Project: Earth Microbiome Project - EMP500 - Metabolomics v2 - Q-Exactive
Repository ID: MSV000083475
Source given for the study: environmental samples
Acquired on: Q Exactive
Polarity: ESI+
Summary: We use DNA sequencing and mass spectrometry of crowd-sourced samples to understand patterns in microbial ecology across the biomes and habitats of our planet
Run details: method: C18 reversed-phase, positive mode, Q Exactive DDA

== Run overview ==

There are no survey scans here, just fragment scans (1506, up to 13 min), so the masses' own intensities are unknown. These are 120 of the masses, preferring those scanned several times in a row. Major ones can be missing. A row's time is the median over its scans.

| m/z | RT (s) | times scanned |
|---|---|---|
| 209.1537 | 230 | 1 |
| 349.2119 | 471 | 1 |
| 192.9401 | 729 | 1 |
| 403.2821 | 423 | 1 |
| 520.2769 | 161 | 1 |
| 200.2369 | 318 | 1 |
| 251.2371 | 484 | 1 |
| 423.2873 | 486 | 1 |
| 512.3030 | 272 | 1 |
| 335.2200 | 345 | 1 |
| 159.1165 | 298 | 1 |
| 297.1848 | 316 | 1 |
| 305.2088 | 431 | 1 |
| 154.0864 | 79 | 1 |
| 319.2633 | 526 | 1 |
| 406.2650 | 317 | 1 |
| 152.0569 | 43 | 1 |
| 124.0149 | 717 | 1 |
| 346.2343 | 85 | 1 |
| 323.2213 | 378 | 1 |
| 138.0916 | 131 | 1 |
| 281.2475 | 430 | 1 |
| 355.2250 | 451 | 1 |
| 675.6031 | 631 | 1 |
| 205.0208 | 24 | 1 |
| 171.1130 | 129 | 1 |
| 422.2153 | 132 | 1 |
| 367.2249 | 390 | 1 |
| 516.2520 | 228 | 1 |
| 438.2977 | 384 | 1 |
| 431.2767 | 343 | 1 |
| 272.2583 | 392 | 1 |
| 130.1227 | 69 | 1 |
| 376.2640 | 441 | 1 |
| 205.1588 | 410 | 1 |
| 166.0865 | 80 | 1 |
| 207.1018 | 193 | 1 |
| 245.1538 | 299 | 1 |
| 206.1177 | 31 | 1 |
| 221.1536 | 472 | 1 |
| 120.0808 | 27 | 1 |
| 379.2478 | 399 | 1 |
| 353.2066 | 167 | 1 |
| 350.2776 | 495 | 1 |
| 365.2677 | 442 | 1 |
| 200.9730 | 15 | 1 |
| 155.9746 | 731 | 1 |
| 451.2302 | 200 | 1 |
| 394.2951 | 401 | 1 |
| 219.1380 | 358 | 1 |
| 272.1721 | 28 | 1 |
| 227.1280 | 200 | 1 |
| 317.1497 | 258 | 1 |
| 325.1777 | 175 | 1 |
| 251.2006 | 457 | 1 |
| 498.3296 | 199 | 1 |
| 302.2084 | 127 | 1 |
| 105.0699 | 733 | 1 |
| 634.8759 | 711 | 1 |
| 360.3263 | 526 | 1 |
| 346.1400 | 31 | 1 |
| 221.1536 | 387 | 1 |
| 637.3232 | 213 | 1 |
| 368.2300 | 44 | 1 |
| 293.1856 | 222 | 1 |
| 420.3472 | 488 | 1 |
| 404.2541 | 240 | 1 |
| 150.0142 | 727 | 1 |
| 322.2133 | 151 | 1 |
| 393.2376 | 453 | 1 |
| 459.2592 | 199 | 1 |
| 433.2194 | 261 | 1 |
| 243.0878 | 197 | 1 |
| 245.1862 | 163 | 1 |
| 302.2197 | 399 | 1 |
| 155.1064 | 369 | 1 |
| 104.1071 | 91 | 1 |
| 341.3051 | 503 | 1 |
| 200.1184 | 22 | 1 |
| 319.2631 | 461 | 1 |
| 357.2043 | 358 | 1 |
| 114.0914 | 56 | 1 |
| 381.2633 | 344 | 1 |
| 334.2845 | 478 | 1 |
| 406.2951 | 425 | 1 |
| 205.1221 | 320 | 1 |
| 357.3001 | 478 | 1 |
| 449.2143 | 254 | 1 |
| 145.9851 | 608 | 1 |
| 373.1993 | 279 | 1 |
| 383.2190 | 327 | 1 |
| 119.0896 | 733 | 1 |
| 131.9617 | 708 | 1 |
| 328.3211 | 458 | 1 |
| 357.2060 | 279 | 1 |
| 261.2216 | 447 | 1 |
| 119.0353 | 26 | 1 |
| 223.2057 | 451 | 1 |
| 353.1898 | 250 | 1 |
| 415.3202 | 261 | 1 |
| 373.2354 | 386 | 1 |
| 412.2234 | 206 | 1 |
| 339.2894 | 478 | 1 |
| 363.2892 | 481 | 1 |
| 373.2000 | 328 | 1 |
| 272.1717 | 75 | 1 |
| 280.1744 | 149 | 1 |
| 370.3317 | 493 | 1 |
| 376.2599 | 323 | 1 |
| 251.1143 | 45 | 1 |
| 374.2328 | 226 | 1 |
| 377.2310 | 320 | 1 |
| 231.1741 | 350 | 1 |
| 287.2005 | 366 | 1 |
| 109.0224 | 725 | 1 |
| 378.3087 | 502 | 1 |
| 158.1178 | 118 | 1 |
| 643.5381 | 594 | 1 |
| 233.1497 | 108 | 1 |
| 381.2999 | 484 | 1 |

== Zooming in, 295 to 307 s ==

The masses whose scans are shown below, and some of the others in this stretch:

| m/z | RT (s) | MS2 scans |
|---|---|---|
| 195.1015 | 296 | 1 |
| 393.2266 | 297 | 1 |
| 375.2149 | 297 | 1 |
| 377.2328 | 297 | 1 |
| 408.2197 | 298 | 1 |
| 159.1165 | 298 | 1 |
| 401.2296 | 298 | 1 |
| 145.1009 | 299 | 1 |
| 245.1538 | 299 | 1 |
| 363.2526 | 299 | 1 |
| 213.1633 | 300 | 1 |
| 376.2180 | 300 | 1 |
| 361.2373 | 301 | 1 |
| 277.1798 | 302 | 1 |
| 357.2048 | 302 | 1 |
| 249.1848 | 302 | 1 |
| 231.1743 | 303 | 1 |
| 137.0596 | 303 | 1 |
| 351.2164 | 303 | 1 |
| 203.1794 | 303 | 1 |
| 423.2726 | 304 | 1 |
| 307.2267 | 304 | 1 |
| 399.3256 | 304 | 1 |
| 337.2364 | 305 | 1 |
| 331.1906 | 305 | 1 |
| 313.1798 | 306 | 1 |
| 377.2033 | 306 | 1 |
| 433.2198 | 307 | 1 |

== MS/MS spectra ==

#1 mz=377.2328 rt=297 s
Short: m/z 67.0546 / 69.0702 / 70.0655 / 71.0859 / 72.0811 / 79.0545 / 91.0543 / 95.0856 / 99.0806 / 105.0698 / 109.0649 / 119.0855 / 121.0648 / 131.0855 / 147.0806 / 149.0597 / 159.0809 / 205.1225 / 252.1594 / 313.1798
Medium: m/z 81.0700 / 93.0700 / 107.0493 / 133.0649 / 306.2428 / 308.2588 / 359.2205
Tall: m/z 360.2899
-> Small ions: 119.0855 C9H11+, 107.0493 C7H7O+, 105.0698 C8H9+, 99.0806 C6H11O+, 95.0856 C7H11+, 93.0700 C7H9+, 91.0543 C7H7+, 81.0700 C6H9+, 79.0545 C6H7+, 72.0811 C4H10N+, 71.0859 C5H11+, 70.0655 C4H8N+, 69.0702 C5H9+, 67.0546 C5H7+. No formula scored well. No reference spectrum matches.

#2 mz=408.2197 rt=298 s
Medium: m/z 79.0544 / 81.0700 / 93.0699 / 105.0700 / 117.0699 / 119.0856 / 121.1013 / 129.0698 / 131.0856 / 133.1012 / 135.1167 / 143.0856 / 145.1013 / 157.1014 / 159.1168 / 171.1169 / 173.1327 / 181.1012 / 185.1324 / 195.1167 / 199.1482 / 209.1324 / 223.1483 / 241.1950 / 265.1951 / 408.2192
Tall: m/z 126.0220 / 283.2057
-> Level 3: related to FA 20:5 amide of taurine, with -H2 (-2.0157 Da). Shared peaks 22, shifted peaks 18. Ion C22H34NO4S+, neutral C22H33NO4S. Likely change: two fewer hydrogens (one more ring or double bond).
Assigned peaks: 79.0544 = C6H7+; 81.0700 = C6H9+; 93.0699 = C7H9+; 105.0700 = C8H9+; 117.0699 = C9H9+; 119.0856 = C9H11+; 126.0220 = C2H8NO3S+; 129.0698 = C10H9+; 131.0856 = C10H11+; 135.1167 = C10H15+; 143.0856 = C11H11+; 145.1013 = C11H13+; 157.1014 = C12H13+; 159.1168 = C12H15+; 171.1169 = C13H15+; 173.1327 = C13H17+; 181.1012 = C14H13+; 185.1324 = C14H17+; 195.1167 = C15H15+; 199.1482 = C15H19+; 209.1324 = C16H17+; 223.1483 = C17H19+; 241.1950 = C18H25+; 265.1951 = C20H25+; 283.2057 = C20H27O+; 408.2192 = precursor

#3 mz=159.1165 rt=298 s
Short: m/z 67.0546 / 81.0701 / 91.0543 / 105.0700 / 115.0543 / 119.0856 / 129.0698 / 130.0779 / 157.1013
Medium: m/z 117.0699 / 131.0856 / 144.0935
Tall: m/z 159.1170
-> The ion is C12H15+.
Assigned peaks: 67.0546 = C5H7+ loss of C7H8; 81.0701 = C6H9+ loss of C6H6; 91.0543 = C7H7+ loss of C5H8; 105.0700 = C8H9+ loss of C4H6; 115.0543 = C9H7+ loss of C3H8; 117.0699 = C9H9+ loss of C3H6; 119.0856 = C9H11+ loss of C3H4; 129.0698 = C10H9+ loss of C2H6; 131.0856 = C10H11+ loss of C2H4; 144.0935 = C11H12+•; 159.1170 = precursor

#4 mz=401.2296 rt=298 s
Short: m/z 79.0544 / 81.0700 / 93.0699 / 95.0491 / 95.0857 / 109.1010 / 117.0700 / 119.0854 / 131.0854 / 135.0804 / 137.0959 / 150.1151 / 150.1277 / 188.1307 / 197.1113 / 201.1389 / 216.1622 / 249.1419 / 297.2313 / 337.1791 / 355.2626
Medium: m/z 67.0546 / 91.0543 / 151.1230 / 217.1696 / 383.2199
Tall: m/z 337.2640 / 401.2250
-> Neutral losses: H2O to 383.2199. Small ions: 151.1230 C9H15N2+, 150.1277 C10H16N+, 137.0959 C9H13O+, 135.0804 C9H11O+, 131.0854 C10H11+, 119.0854 C9H11+, 117.0700 C9H9+, 109.1010 C8H13+, 95.0857 C7H11+, 95.0491 C6H7O+, 93.0699 C7H9+, 91.0543 C7H7+, 81.0700 C6H9+, 79.0544 C6H7+, 67.0546 C5H7+. No formula scored well. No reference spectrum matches.

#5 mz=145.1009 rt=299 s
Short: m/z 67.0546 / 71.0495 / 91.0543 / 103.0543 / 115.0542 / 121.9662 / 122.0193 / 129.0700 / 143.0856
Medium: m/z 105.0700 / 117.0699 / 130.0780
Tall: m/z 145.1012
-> The ion is C11H13+.
Assigned peaks: 67.0546 = C5H7+ loss of C6H6; 91.0543 = C7H7+ loss of C4H6; 103.0543 = C8H7+ loss of C3H6; 105.0700 = C8H9+ loss of C3H4; 115.0542 = C9H7+ loss of C2H6; 117.0699 = C9H9+ loss of C2H4; 129.0700 = C10H9+ loss of CH4; 130.0780 = C10H10+•; 145.1012 = precursor

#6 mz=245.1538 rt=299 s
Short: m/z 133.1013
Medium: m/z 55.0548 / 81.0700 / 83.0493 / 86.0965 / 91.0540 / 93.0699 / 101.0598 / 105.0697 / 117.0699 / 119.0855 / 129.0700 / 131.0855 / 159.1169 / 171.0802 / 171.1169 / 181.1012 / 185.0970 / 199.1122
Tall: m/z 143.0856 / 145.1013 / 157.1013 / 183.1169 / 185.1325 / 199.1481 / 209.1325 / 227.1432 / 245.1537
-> Neutral losses: H2O to 227.1432, 2 H2O to 209.1325, CH2O2 to 199.1481, C2H4O2 to 185.1325. Small ions: 171.1169 C13H15+, 159.1169 C12H15+, 157.1013 C12H13+, 145.1013 C11H13+, 143.0856 C11H11+, 131.0855 C10H11+, 129.0700 C10H9+, 119.0855 C9H11+, 117.0699 C9H9+, 105.0697 C8H9+, 101.0598 C5H9O2+, 93.0699 C7H9+, 91.0540 C7H7+, 86.0965 C5H12N+, 83.0493 C5H7O+, 81.0700 C6H9+, 55.0548 C4H7+. No formula scored well. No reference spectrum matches.

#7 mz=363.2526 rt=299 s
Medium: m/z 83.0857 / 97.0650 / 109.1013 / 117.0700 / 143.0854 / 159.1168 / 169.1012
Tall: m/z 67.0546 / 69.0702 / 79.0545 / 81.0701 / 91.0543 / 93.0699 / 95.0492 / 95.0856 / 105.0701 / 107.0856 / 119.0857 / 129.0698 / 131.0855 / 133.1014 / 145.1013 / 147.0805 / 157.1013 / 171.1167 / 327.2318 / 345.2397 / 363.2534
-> The ion is C22H35O4+.
Assigned peaks: 67.0546 = C5H7+; 69.0702 = C5H9+; 79.0545 = C6H7+; 81.0701 = C6H9+; 83.0857 = C6H11+; 91.0543 = C7H7+; 93.0699 = C7H9+; 95.0492 = C6H7O+; 95.0856 = C7H11+; 97.0650 = C6H9O+; 105.0701 = C8H9+; 107.0856 = C8H11+; 109.1013 = C8H13+; 117.0700 = C9H9+; 119.0857 = C9H11+; 129.0698 = C10H9+; 131.0855 = C10H11+; 143.0854 = C11H11+; 145.1013 = C11H13+; 147.0805 = C10H11O+; 157.1013 = C12H13+; 159.1168 = C12H15+; 169.1012 = C13H13+; 171.1167 = C13H15+; 327.2318 = C22H31O2+ loss of 2 H2O; 363.2534 = precursor

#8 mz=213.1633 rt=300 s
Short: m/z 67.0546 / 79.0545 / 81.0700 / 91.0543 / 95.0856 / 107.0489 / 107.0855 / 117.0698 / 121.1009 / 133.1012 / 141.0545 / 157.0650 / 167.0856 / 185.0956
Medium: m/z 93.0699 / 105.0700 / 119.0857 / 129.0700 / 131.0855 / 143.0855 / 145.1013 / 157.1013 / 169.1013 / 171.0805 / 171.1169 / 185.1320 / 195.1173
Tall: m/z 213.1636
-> The ion is C16H21+.
Assigned peaks: 67.0546 = C5H7+; 79.0545 = C6H7+; 81.0700 = C6H9+; 91.0543 = C7H7+; 93.0699 = C7H9+; 95.0856 = C7H11+; 105.0700 = C8H9+; 107.0855 = C8H11+; 117.0698 = C9H9+ loss of C7H12; 119.0857 = C9H11+ loss of C7H10; 129.0700 = C10H9+ loss of C6H12; 131.0855 = C10H11+ loss of C6H10; 143.0855 = C11H11+ loss of C5H10; 145.1013 = C11H13+ loss of C5H8; 157.1013 = C12H13+ loss of C4H8; 169.1013 = C13H13+ loss of C3H8; 171.1169 = C13H15+ loss of C3H6; 185.1320 = C14H17+ loss of C2H4; 213.1636 = precursor

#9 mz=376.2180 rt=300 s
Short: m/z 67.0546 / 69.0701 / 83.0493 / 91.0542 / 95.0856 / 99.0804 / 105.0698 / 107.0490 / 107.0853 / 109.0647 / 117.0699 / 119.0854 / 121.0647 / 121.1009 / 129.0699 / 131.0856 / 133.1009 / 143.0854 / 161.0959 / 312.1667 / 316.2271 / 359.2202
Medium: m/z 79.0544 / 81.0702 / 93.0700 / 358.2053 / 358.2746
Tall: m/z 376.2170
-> Ion formula probably C22H31O5+. The selected precursor is its M+1 isotope peak.

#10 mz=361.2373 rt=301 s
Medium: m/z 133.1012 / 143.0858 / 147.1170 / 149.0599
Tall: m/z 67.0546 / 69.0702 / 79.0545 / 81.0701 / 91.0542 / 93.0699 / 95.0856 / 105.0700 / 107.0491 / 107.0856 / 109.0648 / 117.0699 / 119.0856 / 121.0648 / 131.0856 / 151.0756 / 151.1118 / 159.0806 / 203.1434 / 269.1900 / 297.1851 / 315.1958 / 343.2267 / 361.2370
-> The ion is C22H33O4+.
Assigned peaks: 67.0546 = C5H7+; 69.0702 = C5H9+; 79.0545 = C6H7+; 81.0701 = C6H9+; 91.0542 = C7H7+; 93.0699 = C7H9+; 95.0856 = C7H11+; 105.0700 = C8H9+; 107.0491 = C7H7O+; 107.0856 = C8H11+; 109.0648 = C7H9O+; 117.0699 = C9H9+; 119.0856 = C9H11+; 121.0648 = C8H9O+; 131.0856 = C10H11+; 143.0858 = C11H11+; 147.1170 = C11H15+; 149.0599 = C9H9O2+; 151.0756 = C9H11O2+; 151.1118 = C10H15O+; 159.0806 = C11H11O+; 203.1434 = C14H19O+; 269.1900 = C19H25O+ loss of C3H8O3; 297.1851 = C20H25O2+; 315.1958 = C20H27O3+ loss of C2H6O; 343.2267 = C22H31O3+ loss of H2O; 361.2370 = precursor
Candidates for C22H34O5 [M+H-H2O]+, with the chance of each: CCCCCC(O)C=CC1C(=O)CC(O)C1CC=CCC=CC(=O)OCC (0.07); not listed (0.93)

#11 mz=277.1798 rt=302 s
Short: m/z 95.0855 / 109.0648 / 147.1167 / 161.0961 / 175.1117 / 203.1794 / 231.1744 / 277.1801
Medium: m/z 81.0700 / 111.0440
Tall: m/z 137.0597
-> The ion is C17H25O3+.
Assigned peaks: 81.0700 = C6H9+; 95.0855 = C7H11+; 109.0648 = C7H9O+; 111.0440 = C6H7O2+; 137.0597 = C8H9O2+; 147.1167 = C11H15+; 161.0961 = C11H13O+; 175.1117 = C12H15O+; 203.1794 = C15H23+ loss of C2H2O3; 231.1744 = C16H23O+ loss of CH2O2; 277.1801 = precursor

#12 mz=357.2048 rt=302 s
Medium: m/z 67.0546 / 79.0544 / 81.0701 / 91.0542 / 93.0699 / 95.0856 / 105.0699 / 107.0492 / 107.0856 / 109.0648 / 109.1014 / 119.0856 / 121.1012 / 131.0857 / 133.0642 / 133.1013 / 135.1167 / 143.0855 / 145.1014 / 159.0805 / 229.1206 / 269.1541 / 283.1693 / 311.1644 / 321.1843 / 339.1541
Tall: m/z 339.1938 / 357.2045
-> The ion is C22H29O4+.
Assigned peaks: 67.0546 = C5H7+; 79.0544 = C6H7+; 81.0701 = C6H9+; 91.0542 = C7H7+; 93.0699 = C7H9+; 95.0856 = C7H11+; 105.0699 = C8H9+; 107.0492 = C7H7O+; 107.0856 = C8H11+; 109.0648 = C7H9O+; 109.1014 = C8H13+; 119.0856 = C9H11+; 131.0857 = C10H11+; 133.0642 = C9H9O+; 135.1167 = C10H15+; 143.0855 = C11H11+; 145.1014 = C11H13+; 159.0805 = C11H11O+; 269.1541 = C18H21O2+ loss of C4H8O2; 283.1693 = C19H23O2+ loss of C3H6O2; 311.1644 = C20H23O3+ loss of C2H6O; 321.1843 = C22H25O2+ loss of 2 H2O; 357.2045 = precursor

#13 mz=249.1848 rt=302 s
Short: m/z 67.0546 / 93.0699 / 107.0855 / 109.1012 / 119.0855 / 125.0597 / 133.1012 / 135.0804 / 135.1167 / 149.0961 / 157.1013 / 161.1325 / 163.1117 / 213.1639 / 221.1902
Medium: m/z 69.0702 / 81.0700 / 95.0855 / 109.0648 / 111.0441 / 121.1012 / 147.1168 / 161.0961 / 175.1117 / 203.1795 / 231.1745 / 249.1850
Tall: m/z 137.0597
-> The ion is C16H25O2+.
Assigned peaks: 67.0546 = C5H7+; 69.0702 = C5H9+; 81.0700 = C6H9+; 93.0699 = C7H9+; 95.0855 = C7H11+; 107.0855 = C8H11+; 109.0648 = C7H9O+; 109.1012 = C8H13+; 111.0441 = C6H7O2+; 119.0855 = C9H11+; 125.0597 = C7H9O2+; 135.0804 = C9H11O+; 135.1167 = C10H15+; 137.0597 = C8H9O2+; 147.1168 = C11H15+; 149.0961 = C10H13O+; 161.0961 = C11H13O+ loss of C5H12O; 161.1325 = C12H17+ loss of C4H8O2; 163.1117 = C11H15O+ loss of C5H10O; 175.1117 = C12H15O+ loss of C4H10O; 203.1795 = C15H23+ loss of CH2O2; 213.1639 = C16H21+ loss of 2 H2O; 221.1902 = C15H25O+ loss of CO; 231.1745 = C16H23O+ loss of H2O; 249.1850 = precursor

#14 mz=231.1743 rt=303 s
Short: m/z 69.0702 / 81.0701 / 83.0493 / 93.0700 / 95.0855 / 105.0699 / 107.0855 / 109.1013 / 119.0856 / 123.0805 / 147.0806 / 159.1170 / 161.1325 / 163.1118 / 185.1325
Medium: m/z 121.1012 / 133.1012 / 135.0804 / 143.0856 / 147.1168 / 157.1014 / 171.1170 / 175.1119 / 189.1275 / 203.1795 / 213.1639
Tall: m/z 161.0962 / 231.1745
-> The ion is C16H23O+.
Assigned peaks: 69.0702 = C5H9+; 81.0701 = C6H9+; 83.0493 = C5H7O+; 93.0700 = C7H9+; 95.0855 = C7H11+; 105.0699 = C8H9+; 107.0855 = C8H11+; 109.1013 = C8H13+; 119.0856 = C9H11+; 123.0805 = C8H11O+; 135.0804 = C9H11O+ loss of C7H12; 143.0856 = C11H11+ loss of C5H12O; 147.0806 = C10H11O+ loss of C6H12; 147.1168 = C11H15+ loss of C5H8O; 157.1014 = C12H13+ loss of C4H10O; 159.1170 = C12H15+ loss of C4H8O; 161.0962 = C11H13O+ loss of C5H10; 161.1325 = C12H17+ loss of C4H6O; 163.1118 = C11H15O+ loss of C5H8; 171.1170 = C13H15+ loss of C3H8O; 175.1119 = C12H15O+ loss of C4H8; 185.1325 = C14H17+ loss of C2H6O; 189.1275 = C13H17O+ loss of C3H6; 203.1795 = C15H23+ loss of CO; 213.1639 = C16H21+ loss of H2O; 231.1745 = precursor

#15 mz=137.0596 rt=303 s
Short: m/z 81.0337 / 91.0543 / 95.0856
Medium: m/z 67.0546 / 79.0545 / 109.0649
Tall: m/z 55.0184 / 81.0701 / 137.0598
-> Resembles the [M+H]+ spectrum of 4-Methylcatechol (Cc1ccc(O)c(O)c1, m/z 125.0597); the precursor differs by +C. 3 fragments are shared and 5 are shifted. Likely C8H8O2, observed as [M+H]+. The link is tentative.
Assigned peaks: 55.0184 = C3H3O+ loss of C5H6O; 67.0546 = C5H7+ loss of C3H2O2; 79.0545 = C6H7+ loss of C2H2O2; 81.0337 = C5H5O+ loss of C3H4O; 81.0701 = C6H9+ loss of C2O2; 91.0543 = C7H7+ loss of CH2O2; 109.0649 = C7H9O+ loss of CO; 137.0598 = precursor

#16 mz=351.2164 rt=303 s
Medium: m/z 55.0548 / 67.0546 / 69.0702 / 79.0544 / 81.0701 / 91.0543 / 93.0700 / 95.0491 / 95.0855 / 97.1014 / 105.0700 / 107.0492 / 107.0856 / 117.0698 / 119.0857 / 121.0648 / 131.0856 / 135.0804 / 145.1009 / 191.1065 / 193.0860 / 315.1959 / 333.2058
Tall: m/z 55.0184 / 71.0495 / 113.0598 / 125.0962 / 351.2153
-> The ion is C20H31O5+.
Assigned peaks: 55.0184 = C3H3O+; 55.0548 = C4H7+; 67.0546 = C5H7+; 69.0702 = C5H9+; 71.0495 = C4H7O+; 79.0544 = C6H7+; 81.0701 = C6H9+; 91.0543 = C7H7+; 93.0700 = C7H9+; 95.0491 = C6H7O+; 95.0855 = C7H11+; 97.1014 = C7H13+; 105.0700 = C8H9+; 107.0492 = C7H7O+; 107.0856 = C8H11+; 113.0598 = C6H9O2+; 117.0698 = C9H9+; 119.0857 = C9H11+; 121.0648 = C8H9O+; 125.0962 = C8H13O+; 131.0856 = C10H11+; 135.0804 = C9H11O+; 145.1009 = C11H13+; 191.1065 = C12H15O2+; 193.0860 = C11H13O3+; 315.1959 = C20H27O3+ loss of 2 H2O; 333.2058 = C20H29O4+ loss of H2O; 351.2153 = precursor

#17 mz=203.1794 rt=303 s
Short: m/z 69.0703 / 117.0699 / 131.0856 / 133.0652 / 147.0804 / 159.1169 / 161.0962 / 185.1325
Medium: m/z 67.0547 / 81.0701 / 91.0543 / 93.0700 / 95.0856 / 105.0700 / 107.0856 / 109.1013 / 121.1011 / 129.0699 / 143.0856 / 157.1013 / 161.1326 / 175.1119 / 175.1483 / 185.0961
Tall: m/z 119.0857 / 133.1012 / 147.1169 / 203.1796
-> The ion is C15H23+.
Assigned peaks: 67.0547 = C5H7+; 69.0703 = C5H9+; 81.0701 = C6H9+; 91.0543 = C7H7+; 93.0700 = C7H9+; 95.0856 = C7H11+; 105.0700 = C8H9+ loss of C7H14; 107.0856 = C8H11+ loss of C7H12; 109.1013 = C8H13+ loss of C7H10; 117.0699 = C9H9+ loss of C6H14; 119.0857 = C9H11+ loss of C6H12; 131.0856 = C10H11+ loss of C5H12; 147.1169 = C11H15+ loss of C4H8; 159.1169 = C12H15+ loss of C3H8; 161.1326 = C12H17+ loss of C3H6; 175.1483 = C13H19+ loss of C2H4; 203.1796 = precursor

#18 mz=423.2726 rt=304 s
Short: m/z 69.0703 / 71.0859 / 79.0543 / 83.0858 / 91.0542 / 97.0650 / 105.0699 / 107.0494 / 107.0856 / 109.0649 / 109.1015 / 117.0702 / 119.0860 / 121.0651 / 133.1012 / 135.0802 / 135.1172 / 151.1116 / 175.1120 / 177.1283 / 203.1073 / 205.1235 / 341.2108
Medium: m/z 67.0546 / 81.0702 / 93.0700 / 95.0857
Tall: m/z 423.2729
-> Ion formula probably C24H39O6+.
Assigned peaks: 67.0546 = C5H7+; 69.0703 = C5H9+; 71.0859 = C5H11+; 79.0543 = C6H7+; 81.0702 = C6H9+; 83.0858 = C6H11+; 91.0542 = C7H7+; 93.0700 = C7H9+; 95.0857 = C7H11+; 97.0650 = C6H9O+; 105.0699 = C8H9+; 107.0494 = C7H7O+; 107.0856 = C8H11+; 109.0649 = C7H9O+; 109.1015 = C8H13+; 117.0702 = C9H9+; 119.0860 = C9H11+; 121.0651 = C8H9O+; 135.0802 = C9H11O+; 135.1172 = C10H15+; 151.1116 = C10H15O+; 175.1120 = C12H15O+; 177.1283 = C12H17O+; 203.1073 = C13H15O2+; 341.2108 = C22H29O3+; 423.2729 = precursor

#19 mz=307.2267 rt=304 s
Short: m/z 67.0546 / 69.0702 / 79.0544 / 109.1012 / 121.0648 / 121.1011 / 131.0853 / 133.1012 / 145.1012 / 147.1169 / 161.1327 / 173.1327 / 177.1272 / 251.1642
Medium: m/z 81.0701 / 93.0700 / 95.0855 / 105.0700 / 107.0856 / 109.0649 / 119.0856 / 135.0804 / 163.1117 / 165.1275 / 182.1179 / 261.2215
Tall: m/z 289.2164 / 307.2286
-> The ion is C19H31O3+.
Assigned peaks: 67.0546 = C5H7+; 69.0702 = C5H9+; 79.0544 = C6H7+; 81.0701 = C6H9+; 93.0700 = C7H9+; 95.0855 = C7H11+; 105.0700 = C8H9+; 107.0856 = C8H11+; 109.0649 = C7H9O+; 109.1012 = C8H13+; 119.0856 = C9H11+; 121.0648 = C8H9O+; 131.0853 = C10H11+; 135.0804 = C9H11O+; 145.1012 = C11H13+; 147.1169 = C11H15+; 161.1327 = C12H17+; 163.1117 = C11H15O+; 165.1275 = C11H17O+; 173.1327 = C13H17+; 177.1272 = C12H17O+; 251.1642 = C15H23O3+ loss of C4H8; 261.2215 = C18H29O+ loss of CH2O2; 289.2164 = C19H29O2+ loss of H2O; 307.2286 = precursor

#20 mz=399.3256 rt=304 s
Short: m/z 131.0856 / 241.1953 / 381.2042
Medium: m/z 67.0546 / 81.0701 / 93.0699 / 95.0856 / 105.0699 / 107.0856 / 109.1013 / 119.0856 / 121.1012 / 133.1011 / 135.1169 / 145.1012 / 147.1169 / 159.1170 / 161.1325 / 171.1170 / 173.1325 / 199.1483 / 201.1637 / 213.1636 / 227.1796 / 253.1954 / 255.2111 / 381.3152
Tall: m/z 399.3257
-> The ion is C27H43O2+.
Assigned peaks: 67.0546 = C5H7+; 81.0701 = C6H9+; 93.0699 = C7H9+; 95.0856 = C7H11+; 105.0699 = C8H9+; 107.0856 = C8H11+; 109.1013 = C8H13+; 119.0856 = C9H11+; 131.0856 = C10H11+; 135.1169 = C10H15+; 145.1012 = C11H13+; 147.1169 = C11H15+; 159.1170 = C12H15+; 161.1325 = C12H17+; 171.1170 = C13H15+; 173.1325 = C13H17+; 199.1483 = C15H19+; 201.1637 = C15H21+; 213.1636 = C16H21+; 227.1796 = C17H23+; 241.1953 = C18H25+; 253.1954 = C19H25+; 255.2111 = C19H27+; 381.3152 = C27H41O+ loss of H2O; 399.3257 = precursor

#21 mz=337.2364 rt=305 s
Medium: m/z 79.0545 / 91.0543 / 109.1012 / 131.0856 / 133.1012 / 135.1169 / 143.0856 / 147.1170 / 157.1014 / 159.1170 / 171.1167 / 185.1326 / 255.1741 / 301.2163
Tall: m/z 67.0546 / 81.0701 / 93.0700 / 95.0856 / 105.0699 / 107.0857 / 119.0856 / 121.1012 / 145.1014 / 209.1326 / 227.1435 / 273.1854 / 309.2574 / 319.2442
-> The ion is C20H33O4+.
Assigned peaks: 67.0546 = C5H7+; 79.0545 = C6H7+; 81.0701 = C6H9+; 91.0543 = C7H7+; 93.0700 = C7H9+; 95.0856 = C7H11+; 105.0699 = C8H9+; 107.0857 = C8H11+; 109.1012 = C8H13+; 119.0856 = C9H11+; 131.0856 = C10H11+; 135.1169 = C10H15+; 143.0856 = C11H11+; 145.1014 = C11H13+; 147.1170 = C11H15+; 157.1014 = C12H13+; 159.1170 = C12H15+; 171.1167 = C13H15+; 185.1326 = C14H17+; 255.1741 = C18H23O+; 273.1854 = C18H25O2+; 301.2163 = C20H29O2+ loss of 2 H2O

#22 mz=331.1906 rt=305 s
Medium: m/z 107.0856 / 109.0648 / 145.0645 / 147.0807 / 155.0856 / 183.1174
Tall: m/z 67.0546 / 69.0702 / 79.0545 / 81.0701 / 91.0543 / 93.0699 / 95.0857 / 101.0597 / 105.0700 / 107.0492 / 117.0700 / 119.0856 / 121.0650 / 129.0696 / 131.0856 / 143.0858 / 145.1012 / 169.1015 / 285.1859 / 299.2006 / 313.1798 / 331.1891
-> The ion is C20H27O4+.
Assigned peaks: 67.0546 = C5H7+; 69.0702 = C5H9+; 79.0545 = C6H7+; 81.0701 = C6H9+; 91.0543 = C7H7+; 93.0699 = C7H9+; 95.0857 = C7H11+; 101.0597 = C5H9O2+; 105.0700 = C8H9+; 107.0492 = C7H7O+; 107.0856 = C8H11+; 109.0648 = C7H9O+; 117.0700 = C9H9+; 119.0856 = C9H11+; 121.0650 = C8H9O+; 129.0696 = C10H9+; 131.0856 = C10H11+; 143.0858 = C11H11+; 145.0645 = C10H9O+; 145.1012 = C11H13+; 147.0807 = C10H11O+; 155.0856 = C12H11+; 169.1015 = C13H13+; 183.1174 = C14H15+; 285.1859 = C19H25O2+ loss of CH2O2; 313.1798 = C20H25O3+ loss of H2O; 331.1891 = precursor

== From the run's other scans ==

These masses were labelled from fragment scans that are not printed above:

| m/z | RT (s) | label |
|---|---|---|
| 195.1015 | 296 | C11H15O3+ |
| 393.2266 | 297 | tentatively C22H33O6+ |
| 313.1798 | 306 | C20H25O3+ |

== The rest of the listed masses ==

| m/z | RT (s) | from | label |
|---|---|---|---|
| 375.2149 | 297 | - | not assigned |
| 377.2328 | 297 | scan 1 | not assigned |
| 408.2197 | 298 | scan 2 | C22H34NO4S+ |
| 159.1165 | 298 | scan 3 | C12H15+ |
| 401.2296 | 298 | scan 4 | not assigned |
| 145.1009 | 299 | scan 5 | C11H13+ |
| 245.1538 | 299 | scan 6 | not assigned |
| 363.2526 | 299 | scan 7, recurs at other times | C22H35O4+ (perhaps background, or a peak's tail) |
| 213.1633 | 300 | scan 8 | C16H21+ |
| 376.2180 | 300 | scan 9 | perhaps an isotope peak of C22H31O5+ |
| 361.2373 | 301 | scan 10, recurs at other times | C22H33O4+ (perhaps background, or a peak's tail) |
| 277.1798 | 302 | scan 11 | C17H25O3+ |
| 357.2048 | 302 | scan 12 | C22H29O4+ |
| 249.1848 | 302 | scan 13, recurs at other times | C16H25O2+ (perhaps background, or a peak's tail) |
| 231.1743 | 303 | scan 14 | C16H23O+ |
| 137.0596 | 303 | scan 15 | probably C8H8O2 [M+H]+ |
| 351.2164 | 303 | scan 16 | C20H31O5+ |
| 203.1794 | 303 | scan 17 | C15H23+ |
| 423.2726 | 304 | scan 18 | tentatively C24H39O6+ |
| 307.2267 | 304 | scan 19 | C19H31O3+ |
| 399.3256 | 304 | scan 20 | C27H43O2+ |
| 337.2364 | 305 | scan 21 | C20H33O4+ |
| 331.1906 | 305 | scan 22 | C20H27O4+ |
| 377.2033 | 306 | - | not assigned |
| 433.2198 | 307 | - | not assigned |